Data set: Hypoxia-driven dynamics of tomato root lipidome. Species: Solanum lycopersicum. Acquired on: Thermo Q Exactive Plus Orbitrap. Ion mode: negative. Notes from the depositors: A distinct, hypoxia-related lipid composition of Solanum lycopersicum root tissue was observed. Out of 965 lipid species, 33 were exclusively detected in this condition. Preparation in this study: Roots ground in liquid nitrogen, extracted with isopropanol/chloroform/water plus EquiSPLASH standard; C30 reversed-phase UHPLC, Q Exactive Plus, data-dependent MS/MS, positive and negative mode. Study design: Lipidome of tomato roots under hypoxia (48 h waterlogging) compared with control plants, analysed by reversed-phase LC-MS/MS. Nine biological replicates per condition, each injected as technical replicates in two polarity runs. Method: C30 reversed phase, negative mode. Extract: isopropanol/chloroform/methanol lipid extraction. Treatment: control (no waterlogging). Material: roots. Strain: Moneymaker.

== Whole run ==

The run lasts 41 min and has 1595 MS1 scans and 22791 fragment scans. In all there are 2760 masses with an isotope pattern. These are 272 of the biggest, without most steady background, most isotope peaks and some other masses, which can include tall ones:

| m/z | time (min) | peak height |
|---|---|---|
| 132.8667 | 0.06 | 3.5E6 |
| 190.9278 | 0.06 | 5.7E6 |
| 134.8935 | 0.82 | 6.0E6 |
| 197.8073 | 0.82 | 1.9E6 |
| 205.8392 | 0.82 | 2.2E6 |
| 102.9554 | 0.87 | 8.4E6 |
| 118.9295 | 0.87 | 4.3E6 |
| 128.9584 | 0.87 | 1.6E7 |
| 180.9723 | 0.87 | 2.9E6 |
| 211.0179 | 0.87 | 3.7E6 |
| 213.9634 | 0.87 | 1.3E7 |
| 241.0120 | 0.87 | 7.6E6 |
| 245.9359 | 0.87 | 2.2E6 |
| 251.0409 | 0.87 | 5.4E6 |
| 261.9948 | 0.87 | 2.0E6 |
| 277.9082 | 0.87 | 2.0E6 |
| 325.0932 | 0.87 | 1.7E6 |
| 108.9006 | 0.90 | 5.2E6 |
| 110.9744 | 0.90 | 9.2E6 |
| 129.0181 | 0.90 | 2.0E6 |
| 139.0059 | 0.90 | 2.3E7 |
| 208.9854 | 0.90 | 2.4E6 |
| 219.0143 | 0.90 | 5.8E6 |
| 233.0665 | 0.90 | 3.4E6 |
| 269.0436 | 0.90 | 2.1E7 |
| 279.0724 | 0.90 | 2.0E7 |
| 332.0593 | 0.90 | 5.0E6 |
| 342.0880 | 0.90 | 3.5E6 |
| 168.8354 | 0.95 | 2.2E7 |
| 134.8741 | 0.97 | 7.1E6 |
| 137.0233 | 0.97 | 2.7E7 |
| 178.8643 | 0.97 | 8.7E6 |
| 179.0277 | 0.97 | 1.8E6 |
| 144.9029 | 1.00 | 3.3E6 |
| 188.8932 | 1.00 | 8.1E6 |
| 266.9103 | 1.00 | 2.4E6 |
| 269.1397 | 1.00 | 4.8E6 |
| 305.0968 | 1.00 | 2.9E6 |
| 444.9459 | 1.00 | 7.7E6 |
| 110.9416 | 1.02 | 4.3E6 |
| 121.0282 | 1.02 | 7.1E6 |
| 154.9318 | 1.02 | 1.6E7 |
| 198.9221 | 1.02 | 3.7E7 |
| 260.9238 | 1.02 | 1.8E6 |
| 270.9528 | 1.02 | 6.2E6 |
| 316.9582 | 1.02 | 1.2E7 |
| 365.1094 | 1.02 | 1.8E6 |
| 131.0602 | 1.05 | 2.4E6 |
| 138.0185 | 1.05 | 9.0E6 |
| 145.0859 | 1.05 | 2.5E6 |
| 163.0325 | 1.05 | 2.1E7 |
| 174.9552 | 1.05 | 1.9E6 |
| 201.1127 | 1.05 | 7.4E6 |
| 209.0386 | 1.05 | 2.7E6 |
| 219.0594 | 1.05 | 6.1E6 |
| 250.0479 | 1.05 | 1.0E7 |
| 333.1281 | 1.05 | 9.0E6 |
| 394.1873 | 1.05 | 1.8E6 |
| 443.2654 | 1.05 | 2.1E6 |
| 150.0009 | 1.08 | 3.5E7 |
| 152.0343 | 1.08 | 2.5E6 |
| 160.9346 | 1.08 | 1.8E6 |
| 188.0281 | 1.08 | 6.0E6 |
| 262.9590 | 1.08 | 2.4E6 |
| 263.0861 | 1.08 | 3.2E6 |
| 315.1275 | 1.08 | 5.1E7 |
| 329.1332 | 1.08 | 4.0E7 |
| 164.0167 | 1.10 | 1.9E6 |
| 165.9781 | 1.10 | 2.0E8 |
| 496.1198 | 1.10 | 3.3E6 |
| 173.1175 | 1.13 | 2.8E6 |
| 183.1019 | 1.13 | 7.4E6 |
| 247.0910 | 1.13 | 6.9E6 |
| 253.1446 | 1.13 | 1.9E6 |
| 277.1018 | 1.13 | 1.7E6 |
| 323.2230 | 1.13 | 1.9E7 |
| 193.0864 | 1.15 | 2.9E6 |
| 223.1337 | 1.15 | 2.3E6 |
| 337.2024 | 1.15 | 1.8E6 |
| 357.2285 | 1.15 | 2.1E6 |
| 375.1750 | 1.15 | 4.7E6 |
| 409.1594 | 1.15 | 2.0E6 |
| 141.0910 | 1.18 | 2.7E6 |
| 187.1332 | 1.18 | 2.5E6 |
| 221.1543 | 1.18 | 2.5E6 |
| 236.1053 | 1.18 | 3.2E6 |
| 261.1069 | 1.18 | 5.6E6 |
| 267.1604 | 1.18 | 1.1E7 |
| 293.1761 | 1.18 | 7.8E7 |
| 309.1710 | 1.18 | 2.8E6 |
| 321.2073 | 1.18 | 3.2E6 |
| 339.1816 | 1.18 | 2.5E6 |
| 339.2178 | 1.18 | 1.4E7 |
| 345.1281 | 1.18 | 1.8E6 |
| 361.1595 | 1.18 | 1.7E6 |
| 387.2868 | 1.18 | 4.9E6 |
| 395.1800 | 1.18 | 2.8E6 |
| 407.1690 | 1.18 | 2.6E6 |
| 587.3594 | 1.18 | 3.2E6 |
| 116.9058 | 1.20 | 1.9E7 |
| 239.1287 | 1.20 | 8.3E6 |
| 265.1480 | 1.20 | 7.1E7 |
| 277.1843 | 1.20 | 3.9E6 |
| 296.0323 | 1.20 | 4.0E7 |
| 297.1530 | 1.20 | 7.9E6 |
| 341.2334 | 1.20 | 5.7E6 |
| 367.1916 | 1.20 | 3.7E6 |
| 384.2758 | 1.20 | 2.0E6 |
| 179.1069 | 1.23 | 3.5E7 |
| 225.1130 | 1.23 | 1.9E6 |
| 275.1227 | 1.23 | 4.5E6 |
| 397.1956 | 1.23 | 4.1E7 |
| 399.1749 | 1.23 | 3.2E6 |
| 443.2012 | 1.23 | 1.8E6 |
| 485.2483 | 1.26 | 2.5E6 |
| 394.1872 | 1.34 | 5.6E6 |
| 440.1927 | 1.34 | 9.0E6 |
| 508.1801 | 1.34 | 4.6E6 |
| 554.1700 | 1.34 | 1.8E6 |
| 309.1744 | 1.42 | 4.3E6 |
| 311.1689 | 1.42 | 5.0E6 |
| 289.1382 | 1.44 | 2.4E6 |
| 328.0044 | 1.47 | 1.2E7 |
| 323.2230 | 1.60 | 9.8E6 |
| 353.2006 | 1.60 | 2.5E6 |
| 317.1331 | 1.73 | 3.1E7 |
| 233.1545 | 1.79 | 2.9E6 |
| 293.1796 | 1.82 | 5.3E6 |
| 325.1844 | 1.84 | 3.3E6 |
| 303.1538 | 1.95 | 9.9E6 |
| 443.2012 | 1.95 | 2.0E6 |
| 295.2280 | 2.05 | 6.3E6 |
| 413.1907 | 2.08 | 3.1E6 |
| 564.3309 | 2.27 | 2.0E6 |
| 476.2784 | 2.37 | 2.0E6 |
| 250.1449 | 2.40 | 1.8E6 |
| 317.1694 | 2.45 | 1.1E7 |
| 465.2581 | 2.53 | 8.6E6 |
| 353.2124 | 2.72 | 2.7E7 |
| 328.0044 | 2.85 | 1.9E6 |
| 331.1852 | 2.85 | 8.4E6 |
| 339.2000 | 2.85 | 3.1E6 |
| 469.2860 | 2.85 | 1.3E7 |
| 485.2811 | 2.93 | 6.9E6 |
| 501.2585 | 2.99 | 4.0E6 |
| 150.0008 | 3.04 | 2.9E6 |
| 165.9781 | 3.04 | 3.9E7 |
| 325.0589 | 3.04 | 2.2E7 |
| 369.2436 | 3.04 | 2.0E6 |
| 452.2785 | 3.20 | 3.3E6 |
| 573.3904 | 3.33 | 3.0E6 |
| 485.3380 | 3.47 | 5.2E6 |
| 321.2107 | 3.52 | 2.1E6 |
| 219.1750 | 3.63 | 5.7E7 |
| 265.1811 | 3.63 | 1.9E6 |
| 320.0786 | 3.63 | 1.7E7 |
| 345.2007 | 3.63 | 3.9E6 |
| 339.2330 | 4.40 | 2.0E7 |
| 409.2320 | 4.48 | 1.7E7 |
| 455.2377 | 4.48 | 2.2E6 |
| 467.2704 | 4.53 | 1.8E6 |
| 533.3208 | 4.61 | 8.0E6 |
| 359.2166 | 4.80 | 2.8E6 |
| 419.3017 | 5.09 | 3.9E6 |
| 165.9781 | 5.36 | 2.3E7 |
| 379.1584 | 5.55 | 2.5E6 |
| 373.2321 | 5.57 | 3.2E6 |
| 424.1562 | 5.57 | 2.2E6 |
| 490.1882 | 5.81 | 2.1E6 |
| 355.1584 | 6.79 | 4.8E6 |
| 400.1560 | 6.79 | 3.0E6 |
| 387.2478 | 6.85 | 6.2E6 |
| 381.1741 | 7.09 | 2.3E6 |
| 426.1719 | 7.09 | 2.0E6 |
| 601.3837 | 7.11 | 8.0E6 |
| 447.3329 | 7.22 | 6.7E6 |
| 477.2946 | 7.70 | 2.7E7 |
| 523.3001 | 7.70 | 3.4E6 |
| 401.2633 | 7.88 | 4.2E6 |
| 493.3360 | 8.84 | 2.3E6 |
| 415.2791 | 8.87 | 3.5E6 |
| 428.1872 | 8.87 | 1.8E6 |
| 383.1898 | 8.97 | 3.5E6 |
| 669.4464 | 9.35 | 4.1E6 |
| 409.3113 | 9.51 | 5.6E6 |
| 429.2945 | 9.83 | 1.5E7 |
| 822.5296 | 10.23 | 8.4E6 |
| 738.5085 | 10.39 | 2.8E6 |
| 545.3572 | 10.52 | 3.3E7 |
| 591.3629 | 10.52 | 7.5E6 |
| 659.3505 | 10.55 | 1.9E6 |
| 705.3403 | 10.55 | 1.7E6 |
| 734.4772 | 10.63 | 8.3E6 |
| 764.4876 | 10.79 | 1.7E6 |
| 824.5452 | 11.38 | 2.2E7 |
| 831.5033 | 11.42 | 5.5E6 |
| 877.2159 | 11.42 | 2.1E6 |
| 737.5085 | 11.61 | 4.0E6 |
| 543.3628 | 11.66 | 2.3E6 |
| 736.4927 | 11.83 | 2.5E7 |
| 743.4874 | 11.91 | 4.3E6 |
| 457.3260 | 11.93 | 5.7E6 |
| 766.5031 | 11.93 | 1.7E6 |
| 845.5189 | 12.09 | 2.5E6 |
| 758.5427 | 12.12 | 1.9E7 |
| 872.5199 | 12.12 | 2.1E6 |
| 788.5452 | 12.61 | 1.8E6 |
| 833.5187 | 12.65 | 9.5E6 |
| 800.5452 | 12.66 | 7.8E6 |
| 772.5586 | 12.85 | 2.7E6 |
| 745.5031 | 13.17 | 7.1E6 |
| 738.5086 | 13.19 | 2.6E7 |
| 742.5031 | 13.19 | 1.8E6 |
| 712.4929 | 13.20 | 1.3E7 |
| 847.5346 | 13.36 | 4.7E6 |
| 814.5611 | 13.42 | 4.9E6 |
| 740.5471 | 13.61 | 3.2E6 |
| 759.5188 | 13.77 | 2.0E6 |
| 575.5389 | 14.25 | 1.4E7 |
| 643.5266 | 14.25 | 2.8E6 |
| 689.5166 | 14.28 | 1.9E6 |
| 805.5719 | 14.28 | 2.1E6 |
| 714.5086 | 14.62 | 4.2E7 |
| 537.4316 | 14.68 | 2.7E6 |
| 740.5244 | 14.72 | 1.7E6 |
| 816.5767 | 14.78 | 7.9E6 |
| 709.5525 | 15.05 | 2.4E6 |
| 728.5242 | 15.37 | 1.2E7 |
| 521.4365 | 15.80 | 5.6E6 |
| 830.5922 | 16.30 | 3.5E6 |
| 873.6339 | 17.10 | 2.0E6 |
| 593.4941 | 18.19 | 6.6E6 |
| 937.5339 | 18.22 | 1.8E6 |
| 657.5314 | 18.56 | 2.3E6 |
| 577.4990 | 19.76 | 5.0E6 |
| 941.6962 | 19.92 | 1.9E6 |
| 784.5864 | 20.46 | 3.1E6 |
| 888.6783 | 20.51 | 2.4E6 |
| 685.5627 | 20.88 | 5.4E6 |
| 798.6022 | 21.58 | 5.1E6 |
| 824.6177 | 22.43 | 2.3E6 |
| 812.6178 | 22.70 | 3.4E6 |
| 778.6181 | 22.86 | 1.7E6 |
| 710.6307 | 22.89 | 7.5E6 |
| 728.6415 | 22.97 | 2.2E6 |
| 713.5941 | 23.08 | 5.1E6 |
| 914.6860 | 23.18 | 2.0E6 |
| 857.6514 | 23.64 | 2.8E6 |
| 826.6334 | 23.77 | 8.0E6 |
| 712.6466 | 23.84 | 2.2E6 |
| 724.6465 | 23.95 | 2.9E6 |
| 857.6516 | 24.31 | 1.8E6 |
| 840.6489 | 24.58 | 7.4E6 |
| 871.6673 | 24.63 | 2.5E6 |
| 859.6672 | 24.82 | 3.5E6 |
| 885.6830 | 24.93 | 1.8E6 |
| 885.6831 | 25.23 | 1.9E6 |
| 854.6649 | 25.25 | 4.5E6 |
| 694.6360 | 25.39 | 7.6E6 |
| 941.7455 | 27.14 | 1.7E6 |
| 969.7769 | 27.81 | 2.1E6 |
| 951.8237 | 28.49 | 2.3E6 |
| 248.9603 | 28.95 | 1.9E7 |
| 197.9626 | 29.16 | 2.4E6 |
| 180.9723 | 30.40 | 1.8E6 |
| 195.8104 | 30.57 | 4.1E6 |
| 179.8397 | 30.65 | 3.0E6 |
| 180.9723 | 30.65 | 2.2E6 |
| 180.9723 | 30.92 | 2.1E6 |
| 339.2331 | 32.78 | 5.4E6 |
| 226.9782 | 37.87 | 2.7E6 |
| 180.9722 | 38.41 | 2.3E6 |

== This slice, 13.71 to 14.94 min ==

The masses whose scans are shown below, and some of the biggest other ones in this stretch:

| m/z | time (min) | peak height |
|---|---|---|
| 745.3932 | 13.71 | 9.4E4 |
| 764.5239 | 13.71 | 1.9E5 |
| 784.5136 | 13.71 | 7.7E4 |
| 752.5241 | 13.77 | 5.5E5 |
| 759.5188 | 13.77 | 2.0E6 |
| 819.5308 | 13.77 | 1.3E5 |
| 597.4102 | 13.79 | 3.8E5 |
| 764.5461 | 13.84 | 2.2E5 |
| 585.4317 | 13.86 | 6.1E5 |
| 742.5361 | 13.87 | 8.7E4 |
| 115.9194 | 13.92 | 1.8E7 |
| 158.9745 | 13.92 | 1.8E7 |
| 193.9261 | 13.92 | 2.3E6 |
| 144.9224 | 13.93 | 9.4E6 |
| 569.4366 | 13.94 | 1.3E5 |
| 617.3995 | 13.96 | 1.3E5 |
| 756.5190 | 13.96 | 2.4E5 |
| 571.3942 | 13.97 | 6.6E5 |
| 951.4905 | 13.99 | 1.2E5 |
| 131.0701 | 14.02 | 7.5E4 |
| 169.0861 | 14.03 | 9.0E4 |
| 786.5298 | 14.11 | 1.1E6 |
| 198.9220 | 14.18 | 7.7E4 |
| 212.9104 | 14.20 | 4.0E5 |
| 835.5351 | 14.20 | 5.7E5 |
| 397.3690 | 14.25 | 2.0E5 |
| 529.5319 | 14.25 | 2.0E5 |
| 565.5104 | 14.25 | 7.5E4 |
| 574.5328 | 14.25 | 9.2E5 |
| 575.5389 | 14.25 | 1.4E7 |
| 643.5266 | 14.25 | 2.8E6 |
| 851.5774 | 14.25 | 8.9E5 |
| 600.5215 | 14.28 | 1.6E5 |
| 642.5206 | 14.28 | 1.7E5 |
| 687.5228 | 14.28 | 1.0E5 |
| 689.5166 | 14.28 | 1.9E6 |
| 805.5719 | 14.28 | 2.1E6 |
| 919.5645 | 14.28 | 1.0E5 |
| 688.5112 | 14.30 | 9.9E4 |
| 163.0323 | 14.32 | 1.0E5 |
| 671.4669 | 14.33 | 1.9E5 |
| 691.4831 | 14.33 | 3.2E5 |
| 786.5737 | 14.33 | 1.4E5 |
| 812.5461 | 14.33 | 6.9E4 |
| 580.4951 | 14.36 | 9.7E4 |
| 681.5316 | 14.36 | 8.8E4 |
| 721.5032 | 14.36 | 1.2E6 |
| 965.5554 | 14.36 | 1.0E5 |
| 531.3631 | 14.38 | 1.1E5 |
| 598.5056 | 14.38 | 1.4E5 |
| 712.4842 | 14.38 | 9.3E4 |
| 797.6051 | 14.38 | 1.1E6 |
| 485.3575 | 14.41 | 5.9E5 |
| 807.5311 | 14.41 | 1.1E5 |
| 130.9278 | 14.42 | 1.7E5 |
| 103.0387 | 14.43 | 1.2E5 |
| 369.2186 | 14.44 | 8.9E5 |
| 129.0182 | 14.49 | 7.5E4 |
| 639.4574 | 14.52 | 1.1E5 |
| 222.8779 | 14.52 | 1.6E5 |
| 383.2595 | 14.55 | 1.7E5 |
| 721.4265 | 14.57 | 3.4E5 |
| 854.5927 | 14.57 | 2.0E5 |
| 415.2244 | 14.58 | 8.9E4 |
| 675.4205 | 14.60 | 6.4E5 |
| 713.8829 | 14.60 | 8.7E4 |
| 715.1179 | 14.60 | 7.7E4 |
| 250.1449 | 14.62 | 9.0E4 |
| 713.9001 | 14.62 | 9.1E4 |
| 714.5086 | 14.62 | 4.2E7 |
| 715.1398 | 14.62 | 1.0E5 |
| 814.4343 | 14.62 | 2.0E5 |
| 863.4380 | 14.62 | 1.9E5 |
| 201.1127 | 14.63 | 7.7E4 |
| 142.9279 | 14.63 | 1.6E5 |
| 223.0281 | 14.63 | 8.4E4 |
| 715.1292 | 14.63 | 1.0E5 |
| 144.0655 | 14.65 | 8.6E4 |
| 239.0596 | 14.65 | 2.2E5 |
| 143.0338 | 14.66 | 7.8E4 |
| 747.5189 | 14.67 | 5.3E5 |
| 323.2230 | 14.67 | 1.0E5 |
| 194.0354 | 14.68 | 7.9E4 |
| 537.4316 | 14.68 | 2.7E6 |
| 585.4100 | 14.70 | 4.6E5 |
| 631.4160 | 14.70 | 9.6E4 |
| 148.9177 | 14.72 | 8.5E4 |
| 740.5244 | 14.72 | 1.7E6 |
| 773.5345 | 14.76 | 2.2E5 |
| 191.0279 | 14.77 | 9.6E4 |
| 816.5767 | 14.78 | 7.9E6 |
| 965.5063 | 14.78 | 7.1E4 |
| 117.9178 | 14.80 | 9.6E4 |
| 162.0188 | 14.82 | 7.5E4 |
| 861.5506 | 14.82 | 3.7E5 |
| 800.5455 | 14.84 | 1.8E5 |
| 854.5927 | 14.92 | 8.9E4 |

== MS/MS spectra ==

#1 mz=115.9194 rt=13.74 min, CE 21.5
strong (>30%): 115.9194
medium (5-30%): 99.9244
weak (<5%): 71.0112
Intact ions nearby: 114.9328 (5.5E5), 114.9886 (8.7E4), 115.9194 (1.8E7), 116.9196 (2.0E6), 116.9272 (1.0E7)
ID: Likely inorganic or metal-containing ion. (p = 0.80)

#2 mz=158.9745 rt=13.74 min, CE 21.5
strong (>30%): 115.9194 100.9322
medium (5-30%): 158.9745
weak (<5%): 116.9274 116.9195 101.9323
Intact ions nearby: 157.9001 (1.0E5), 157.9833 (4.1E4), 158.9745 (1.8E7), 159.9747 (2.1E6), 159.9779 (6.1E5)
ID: Likely inorganic or metal-containing ion. (p = 0.80)

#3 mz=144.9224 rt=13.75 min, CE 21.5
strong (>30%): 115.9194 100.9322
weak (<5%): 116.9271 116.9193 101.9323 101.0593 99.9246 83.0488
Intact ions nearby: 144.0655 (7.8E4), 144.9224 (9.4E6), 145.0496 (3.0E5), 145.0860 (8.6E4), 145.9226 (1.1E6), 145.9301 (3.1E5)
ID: Likely inorganic or metal-containing ion. (p = 0.80)

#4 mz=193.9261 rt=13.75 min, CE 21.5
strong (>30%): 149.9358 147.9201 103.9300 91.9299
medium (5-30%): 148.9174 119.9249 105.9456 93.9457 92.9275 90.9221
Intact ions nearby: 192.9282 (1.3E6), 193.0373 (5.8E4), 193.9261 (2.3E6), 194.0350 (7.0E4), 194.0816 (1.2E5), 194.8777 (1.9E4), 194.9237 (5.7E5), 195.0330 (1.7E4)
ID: Likely inorganic or metal-containing ion. (p = 0.80)

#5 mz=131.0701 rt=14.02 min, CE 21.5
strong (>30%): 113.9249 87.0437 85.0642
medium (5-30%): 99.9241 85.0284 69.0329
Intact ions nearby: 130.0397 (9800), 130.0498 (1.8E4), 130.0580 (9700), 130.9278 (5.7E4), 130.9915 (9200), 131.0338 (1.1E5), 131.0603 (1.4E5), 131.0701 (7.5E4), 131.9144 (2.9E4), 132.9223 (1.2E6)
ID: Mass differences fit CH2O2 to 85.0642. Formula: undetermined. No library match. The spectrum may be mixed.

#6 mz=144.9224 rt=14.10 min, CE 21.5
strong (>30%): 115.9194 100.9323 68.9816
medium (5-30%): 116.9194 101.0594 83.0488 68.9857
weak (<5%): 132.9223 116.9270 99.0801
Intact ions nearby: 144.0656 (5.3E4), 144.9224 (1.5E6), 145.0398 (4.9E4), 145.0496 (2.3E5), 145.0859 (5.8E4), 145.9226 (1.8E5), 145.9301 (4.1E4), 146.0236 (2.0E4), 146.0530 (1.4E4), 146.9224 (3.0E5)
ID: Likely inorganic or metal-containing ion. (p = 0.80)

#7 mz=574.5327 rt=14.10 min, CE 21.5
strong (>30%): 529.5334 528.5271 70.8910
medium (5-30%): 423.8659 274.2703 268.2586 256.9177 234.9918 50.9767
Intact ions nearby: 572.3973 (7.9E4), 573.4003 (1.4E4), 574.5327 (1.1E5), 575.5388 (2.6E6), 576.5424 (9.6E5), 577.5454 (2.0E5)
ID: Likely inorganic or metal-containing ion. (p = 0.80)

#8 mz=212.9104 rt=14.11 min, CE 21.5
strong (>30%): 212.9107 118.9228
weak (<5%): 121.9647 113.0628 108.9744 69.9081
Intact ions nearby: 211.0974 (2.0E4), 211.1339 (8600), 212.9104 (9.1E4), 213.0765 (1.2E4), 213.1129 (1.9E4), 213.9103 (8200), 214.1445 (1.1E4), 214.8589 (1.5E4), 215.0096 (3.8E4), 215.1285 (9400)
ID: Likely inorganic or metal-containing ion. (p = 0.65)

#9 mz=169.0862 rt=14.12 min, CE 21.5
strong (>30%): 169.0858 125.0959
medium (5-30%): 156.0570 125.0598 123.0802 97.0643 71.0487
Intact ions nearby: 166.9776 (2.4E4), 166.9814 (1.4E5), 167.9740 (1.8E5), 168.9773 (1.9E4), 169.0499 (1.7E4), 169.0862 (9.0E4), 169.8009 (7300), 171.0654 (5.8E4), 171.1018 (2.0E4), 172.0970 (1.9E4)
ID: Mass differences fit CO2 to 125.0959. Formula: undetermined. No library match.

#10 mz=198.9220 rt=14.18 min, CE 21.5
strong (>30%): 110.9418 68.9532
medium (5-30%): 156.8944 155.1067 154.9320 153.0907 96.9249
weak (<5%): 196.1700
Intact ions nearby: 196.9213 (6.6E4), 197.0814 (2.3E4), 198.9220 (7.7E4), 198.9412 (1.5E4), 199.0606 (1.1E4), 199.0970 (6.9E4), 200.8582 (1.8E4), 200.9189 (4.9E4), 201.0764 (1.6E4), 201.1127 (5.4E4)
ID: Likely inorganic or metal-containing ion. (p = 0.65) The spectrum may be mixed.

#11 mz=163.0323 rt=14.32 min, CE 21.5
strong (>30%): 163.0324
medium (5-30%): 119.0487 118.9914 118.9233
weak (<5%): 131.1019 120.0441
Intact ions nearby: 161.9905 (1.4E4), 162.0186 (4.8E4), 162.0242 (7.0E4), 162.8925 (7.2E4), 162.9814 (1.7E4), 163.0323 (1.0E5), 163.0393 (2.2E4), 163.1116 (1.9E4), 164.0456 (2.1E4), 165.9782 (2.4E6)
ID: Tentative composition C9H8OP-. May be an in-source fragment. The spectrum may be mixed.

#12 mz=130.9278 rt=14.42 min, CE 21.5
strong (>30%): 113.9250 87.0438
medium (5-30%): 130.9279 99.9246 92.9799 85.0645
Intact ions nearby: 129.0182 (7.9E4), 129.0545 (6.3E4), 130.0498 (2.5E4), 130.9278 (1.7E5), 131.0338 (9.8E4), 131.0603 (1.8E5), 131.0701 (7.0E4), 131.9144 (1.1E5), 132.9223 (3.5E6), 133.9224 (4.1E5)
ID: Likely inorganic or metal-containing ion. (p = 0.80) The spectrum may be mixed.

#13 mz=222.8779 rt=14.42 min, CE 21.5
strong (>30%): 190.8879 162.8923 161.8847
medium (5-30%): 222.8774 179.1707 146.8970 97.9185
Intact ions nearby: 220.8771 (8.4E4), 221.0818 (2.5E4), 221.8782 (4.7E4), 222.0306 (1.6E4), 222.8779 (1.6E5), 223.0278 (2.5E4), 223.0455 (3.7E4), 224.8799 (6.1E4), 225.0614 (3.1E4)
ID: Likely inorganic or metal-containing ion. (p = 0.80)

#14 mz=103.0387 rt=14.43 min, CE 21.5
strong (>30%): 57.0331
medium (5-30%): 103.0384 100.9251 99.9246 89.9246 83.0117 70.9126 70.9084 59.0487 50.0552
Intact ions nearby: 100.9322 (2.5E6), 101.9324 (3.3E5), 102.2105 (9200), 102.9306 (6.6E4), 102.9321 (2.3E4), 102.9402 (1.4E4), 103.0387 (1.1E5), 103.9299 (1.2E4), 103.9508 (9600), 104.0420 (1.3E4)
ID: Mass differences fit CO2 to 59.0487, CH2O2 to 57.0331. Formula: undetermined. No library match.

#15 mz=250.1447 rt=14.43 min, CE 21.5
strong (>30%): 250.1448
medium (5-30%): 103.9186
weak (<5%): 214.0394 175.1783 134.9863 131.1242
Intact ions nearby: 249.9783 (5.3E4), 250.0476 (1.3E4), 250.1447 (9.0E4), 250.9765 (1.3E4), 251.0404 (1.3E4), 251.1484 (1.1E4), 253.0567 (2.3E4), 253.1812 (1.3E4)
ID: Likely inorganic or metal-containing ion. This scan alone may not settle the call. (p = 0.78)

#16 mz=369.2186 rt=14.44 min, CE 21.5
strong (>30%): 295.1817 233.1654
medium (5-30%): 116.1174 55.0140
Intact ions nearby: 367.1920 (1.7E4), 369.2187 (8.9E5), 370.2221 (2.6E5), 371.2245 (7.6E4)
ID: Tentative composition C22H29N2O3-. (p = 0.71).
Peak formulas, by exact mass:
295.1817 = C19H23N2O- (loss of C3H6O2)
233.1654 = C14H21N2O- (loss of C8H8O2)

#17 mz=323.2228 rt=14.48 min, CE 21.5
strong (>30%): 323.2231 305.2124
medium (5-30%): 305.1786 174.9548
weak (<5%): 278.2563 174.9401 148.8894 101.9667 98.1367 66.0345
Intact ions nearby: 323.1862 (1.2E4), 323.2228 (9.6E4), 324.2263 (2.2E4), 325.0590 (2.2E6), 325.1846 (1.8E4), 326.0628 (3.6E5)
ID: C19H31O4-; most likely C19H32O4 as [M-H]-. No structure assigned. This scan alone may not settle the call. (p = 0.78).
Peak formulas, by exact mass:
323.2231 = precursor
305.2124 = C19H29O3- (loss of H2O)

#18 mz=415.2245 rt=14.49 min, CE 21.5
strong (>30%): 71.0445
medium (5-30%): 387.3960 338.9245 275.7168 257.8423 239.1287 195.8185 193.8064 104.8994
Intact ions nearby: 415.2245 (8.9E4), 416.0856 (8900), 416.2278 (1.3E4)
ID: Tentative composition C23H31N2O5-. Another ion of the same compound would help confirm this. Some main peaks are unassigned, so the spectrum may be mixed.

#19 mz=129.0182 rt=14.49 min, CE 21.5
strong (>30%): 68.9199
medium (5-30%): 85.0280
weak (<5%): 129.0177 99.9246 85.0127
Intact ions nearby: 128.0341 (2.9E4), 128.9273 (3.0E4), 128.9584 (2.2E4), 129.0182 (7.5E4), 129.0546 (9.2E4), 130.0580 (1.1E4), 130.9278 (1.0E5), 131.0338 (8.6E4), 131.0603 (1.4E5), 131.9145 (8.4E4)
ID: Likely inorganic or metal-containing ion. (p = 0.65) The spectrum may be mixed.

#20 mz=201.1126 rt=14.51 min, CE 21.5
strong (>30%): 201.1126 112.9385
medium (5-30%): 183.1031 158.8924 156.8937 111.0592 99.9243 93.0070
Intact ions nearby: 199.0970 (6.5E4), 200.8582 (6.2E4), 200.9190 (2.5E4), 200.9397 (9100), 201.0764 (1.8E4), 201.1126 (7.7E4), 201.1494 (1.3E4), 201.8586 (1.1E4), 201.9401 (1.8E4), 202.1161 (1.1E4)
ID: Tentative composition C10H17O4-. This scan alone may not settle the call. The spectrum may be mixed.

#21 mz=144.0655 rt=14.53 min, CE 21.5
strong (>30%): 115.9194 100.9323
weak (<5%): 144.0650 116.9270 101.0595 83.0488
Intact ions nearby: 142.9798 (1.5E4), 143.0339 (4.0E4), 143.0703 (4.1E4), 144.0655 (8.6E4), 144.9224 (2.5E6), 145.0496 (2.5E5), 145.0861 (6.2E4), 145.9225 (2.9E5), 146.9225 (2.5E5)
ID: Likely inorganic or metal-containing ion. (p = 0.80)

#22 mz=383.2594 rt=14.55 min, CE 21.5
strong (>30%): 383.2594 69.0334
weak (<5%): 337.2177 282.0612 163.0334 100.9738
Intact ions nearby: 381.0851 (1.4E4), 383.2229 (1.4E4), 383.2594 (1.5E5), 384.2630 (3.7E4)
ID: Tentative composition C25H35O3-. This scan alone may not settle the call.

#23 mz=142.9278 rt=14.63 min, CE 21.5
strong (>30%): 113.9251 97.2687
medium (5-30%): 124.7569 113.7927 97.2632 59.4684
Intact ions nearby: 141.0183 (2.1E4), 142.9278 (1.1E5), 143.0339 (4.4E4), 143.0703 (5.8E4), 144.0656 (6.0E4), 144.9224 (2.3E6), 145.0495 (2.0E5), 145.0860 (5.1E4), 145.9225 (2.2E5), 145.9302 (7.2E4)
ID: Likely inorganic or metal-containing ion. This scan alone may not settle the call. (p = 0.78)

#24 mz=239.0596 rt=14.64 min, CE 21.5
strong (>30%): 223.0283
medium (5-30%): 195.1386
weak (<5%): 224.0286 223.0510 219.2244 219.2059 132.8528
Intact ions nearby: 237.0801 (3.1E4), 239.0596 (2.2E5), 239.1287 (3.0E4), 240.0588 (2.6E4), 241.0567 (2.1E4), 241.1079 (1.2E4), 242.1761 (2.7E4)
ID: Formula candidates: C8H15O6S-, score 0.45; C11H12ClN2O2-, score 0.12. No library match.

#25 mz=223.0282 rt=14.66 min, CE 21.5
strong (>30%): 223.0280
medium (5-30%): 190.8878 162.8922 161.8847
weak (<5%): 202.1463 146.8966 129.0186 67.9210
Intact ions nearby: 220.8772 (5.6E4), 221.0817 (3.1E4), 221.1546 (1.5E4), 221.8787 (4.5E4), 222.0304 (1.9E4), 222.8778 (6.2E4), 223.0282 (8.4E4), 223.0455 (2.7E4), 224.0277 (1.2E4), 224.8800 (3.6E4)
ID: Likely inorganic or metal-containing ion. (p = 0.80) The spectrum may be mixed.

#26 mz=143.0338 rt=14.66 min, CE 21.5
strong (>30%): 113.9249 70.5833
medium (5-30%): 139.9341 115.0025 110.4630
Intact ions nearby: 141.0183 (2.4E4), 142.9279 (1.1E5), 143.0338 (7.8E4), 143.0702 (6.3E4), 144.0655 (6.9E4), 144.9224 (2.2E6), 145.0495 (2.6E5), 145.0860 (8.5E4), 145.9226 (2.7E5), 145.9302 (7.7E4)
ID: Likely inorganic or metal-containing ion. This scan alone may not settle the call. (p = 0.78) The spectrum may be mixed.

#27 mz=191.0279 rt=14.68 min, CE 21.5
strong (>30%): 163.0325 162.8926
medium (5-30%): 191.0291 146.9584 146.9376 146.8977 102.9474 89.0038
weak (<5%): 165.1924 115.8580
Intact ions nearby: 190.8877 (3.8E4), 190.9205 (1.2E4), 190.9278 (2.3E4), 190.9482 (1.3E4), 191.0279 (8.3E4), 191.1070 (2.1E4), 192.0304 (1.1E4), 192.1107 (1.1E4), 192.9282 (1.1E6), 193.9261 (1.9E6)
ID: Likely inorganic or metal-containing ion. (p = 0.80) The spectrum may be mixed.

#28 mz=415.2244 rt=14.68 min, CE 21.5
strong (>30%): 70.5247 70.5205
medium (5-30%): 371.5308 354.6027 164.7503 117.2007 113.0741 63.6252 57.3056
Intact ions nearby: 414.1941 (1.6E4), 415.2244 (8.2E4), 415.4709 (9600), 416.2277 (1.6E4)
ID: Tentative composition C23H31N2O5-. Another ion of the same compound would help confirm this. Some main peaks are unassigned, so the spectrum may be mixed.

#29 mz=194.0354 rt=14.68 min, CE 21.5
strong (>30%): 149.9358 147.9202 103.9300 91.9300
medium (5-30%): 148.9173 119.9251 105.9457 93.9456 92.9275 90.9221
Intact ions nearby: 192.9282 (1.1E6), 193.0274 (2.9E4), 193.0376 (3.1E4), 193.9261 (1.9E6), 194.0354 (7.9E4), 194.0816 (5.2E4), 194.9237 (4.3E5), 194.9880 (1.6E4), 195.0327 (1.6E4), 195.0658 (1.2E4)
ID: Likely inorganic or metal-containing ion. (p = 0.80) The spectrum may be mixed.

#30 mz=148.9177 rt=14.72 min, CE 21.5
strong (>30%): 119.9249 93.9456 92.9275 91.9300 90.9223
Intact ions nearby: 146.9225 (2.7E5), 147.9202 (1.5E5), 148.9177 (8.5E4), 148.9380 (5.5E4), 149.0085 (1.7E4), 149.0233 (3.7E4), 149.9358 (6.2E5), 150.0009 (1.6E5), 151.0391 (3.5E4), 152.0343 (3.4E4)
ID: Likely inorganic or metal-containing ion. (p = 0.80) The spectrum may be mixed.

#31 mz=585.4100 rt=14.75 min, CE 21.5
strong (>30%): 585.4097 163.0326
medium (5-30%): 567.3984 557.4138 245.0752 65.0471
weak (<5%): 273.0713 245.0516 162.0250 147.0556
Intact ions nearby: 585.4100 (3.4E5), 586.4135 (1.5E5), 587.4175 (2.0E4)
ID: Mass differences fit H2O to 567.3984, CO to 557.4138. Formula: undetermined. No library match.

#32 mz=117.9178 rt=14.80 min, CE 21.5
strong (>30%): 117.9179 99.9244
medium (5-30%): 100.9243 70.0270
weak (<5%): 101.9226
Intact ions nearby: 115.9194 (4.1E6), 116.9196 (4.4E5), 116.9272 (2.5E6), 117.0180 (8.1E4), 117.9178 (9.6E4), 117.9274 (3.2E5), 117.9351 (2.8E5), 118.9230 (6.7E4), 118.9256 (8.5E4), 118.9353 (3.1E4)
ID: Likely inorganic or metal-containing ion. This scan alone may not settle the call. (p = 0.78) The spectrum may be mixed.

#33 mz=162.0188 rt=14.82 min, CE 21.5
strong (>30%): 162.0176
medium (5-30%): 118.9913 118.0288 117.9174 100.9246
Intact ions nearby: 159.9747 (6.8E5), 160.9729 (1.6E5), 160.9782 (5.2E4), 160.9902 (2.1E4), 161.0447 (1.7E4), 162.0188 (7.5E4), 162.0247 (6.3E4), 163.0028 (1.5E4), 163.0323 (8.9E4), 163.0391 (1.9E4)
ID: Likely inorganic or metal-containing ion. This scan alone may not settle the call. (p = 0.78) The spectrum may be mixed.

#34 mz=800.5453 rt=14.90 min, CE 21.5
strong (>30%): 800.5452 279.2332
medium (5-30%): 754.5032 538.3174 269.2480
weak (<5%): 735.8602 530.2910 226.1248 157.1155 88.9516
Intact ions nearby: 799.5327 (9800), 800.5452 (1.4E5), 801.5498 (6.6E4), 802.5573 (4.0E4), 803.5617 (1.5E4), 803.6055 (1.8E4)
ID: Probably PS 37:2, C43H80NO10P, as [M-H]-. (p = 0.80).
Peak formulas, by exact mass:
800.5452 = precursor
754.5032 = C41H73NO9P- (loss of C2H6O)
279.2332 = C18H31O2-
269.2480 = C17H33O2-

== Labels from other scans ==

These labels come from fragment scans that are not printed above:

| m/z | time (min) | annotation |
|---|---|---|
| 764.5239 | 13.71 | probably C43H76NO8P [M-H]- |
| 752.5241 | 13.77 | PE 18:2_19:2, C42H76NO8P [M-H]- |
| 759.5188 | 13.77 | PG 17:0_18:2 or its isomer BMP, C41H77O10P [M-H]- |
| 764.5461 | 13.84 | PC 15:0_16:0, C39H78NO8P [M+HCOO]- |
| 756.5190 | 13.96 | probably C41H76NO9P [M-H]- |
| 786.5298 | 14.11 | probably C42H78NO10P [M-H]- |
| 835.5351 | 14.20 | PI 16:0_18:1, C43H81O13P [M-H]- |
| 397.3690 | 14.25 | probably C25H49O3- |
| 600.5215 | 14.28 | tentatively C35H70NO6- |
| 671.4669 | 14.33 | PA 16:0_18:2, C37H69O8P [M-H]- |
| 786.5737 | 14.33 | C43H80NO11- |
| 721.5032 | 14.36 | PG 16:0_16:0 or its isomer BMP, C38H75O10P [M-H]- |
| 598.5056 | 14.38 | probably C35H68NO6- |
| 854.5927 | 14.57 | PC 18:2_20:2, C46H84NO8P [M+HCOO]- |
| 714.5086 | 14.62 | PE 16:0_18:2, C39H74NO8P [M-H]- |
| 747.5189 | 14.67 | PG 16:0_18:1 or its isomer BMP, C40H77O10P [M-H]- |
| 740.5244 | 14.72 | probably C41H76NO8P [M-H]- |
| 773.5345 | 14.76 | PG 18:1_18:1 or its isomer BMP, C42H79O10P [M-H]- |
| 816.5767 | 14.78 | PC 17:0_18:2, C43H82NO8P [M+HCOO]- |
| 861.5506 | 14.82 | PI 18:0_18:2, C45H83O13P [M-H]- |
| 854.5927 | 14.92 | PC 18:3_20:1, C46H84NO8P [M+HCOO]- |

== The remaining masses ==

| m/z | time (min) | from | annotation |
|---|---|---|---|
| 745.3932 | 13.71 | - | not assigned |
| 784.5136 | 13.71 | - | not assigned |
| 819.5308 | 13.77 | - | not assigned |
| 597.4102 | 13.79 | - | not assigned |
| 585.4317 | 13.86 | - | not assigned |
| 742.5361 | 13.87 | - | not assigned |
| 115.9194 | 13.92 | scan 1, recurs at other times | probably an inorganic or metal-containing ion (perhaps background, or a peak's tail) |
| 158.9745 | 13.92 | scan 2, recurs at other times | probably an inorganic or metal-containing ion (perhaps background, or a peak's tail) |
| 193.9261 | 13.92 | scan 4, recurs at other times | probably an inorganic or metal-containing ion (perhaps background, or a peak's tail) |
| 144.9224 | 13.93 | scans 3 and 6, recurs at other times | probably an inorganic or metal-containing ion (perhaps background, or a peak's tail) |
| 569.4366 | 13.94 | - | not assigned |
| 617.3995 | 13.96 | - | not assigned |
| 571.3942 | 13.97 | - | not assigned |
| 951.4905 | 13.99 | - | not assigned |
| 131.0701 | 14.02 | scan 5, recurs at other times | not assigned (perhaps background, or a peak's tail) |
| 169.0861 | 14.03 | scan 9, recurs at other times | not assigned (perhaps background, or a peak's tail) |
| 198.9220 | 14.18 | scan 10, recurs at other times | probably an inorganic or metal-containing ion (perhaps background, or a peak's tail) |
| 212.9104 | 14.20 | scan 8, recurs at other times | probably an inorganic or metal-containing ion (perhaps background, or a peak's tail) |
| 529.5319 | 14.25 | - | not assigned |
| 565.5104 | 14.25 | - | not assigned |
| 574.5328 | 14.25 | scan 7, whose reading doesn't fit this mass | not assigned |
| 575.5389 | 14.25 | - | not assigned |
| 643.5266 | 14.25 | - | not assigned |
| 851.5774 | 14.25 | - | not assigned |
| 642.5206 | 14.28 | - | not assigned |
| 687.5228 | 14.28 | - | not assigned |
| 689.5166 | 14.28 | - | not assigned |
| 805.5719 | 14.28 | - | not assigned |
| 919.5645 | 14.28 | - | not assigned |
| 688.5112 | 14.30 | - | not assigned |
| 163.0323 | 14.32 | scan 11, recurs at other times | tentatively C9H8OP- (the spectrum may be mixed) (perhaps background, or a peak's tail) |
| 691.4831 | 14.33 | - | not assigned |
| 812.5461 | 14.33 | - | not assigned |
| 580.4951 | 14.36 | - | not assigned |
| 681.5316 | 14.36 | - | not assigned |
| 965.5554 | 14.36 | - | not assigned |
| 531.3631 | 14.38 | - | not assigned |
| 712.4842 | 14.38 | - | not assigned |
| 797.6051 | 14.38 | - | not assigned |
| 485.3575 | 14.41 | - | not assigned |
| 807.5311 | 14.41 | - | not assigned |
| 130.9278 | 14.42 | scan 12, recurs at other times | probably an inorganic or metal-containing ion (perhaps background, or a peak's tail) |
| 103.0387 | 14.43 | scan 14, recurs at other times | not assigned (perhaps background, or a peak's tail) |
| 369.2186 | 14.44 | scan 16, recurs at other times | tentatively C22H29N2O3- (perhaps background, or a peak's tail) |
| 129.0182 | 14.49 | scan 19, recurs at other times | probably an inorganic or metal-containing ion (perhaps background, or a peak's tail) |
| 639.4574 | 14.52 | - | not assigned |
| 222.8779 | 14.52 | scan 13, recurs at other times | probably an inorganic or metal-containing ion (perhaps background, or a peak's tail) |
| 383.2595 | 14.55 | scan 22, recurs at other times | tentatively C25H35O3- (perhaps background, or a peak's tail) |
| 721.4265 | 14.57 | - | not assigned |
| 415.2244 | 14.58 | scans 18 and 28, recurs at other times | tentatively C23H31N2O5- (the spectrum may be mixed) (perhaps background, or a peak's tail) |
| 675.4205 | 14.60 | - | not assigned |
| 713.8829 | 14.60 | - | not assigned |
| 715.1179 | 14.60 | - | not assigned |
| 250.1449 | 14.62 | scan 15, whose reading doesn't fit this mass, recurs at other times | not assigned (perhaps background, or a peak's tail) |
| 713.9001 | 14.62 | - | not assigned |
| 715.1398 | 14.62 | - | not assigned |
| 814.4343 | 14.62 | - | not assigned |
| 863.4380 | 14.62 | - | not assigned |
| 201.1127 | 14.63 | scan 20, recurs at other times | tentatively C10H17O4- (the spectrum may be mixed) (perhaps background, or a peak's tail) |
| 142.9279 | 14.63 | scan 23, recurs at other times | probably an inorganic or metal-containing ion (perhaps background, or a peak's tail) |
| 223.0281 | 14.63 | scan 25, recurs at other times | probably an inorganic or metal-containing ion (perhaps background, or a peak's tail) |
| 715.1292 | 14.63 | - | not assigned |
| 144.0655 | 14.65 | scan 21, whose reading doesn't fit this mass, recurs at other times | not assigned (perhaps background, or a peak's tail) |
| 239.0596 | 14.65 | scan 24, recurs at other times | not assigned (perhaps background, or a peak's tail) |
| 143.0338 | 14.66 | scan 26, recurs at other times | probably an inorganic or metal-containing ion (perhaps background, or a peak's tail) |
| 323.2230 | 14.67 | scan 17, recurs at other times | probably C19H32O4 [M-H]- (perhaps background, or a peak's tail) |
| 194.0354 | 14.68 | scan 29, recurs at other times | probably an inorganic or metal-containing ion (perhaps background, or a peak's tail) |
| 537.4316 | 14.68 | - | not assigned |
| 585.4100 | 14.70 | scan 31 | not assigned |
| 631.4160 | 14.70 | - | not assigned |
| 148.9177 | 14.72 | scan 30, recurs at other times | probably an inorganic or metal-containing ion (perhaps background, or a peak's tail) |
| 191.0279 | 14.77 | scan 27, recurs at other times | probably an inorganic or metal-containing ion (perhaps background, or a peak's tail) |
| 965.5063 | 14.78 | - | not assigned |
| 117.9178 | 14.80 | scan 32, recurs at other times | probably an inorganic or metal-containing ion (perhaps background, or a peak's tail) |
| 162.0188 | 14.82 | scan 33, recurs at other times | probably an inorganic or metal-containing ion (perhaps background, or a peak's tail) |
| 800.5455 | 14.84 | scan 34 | likely PS 37:2, C43H80NO10P [M-H]- |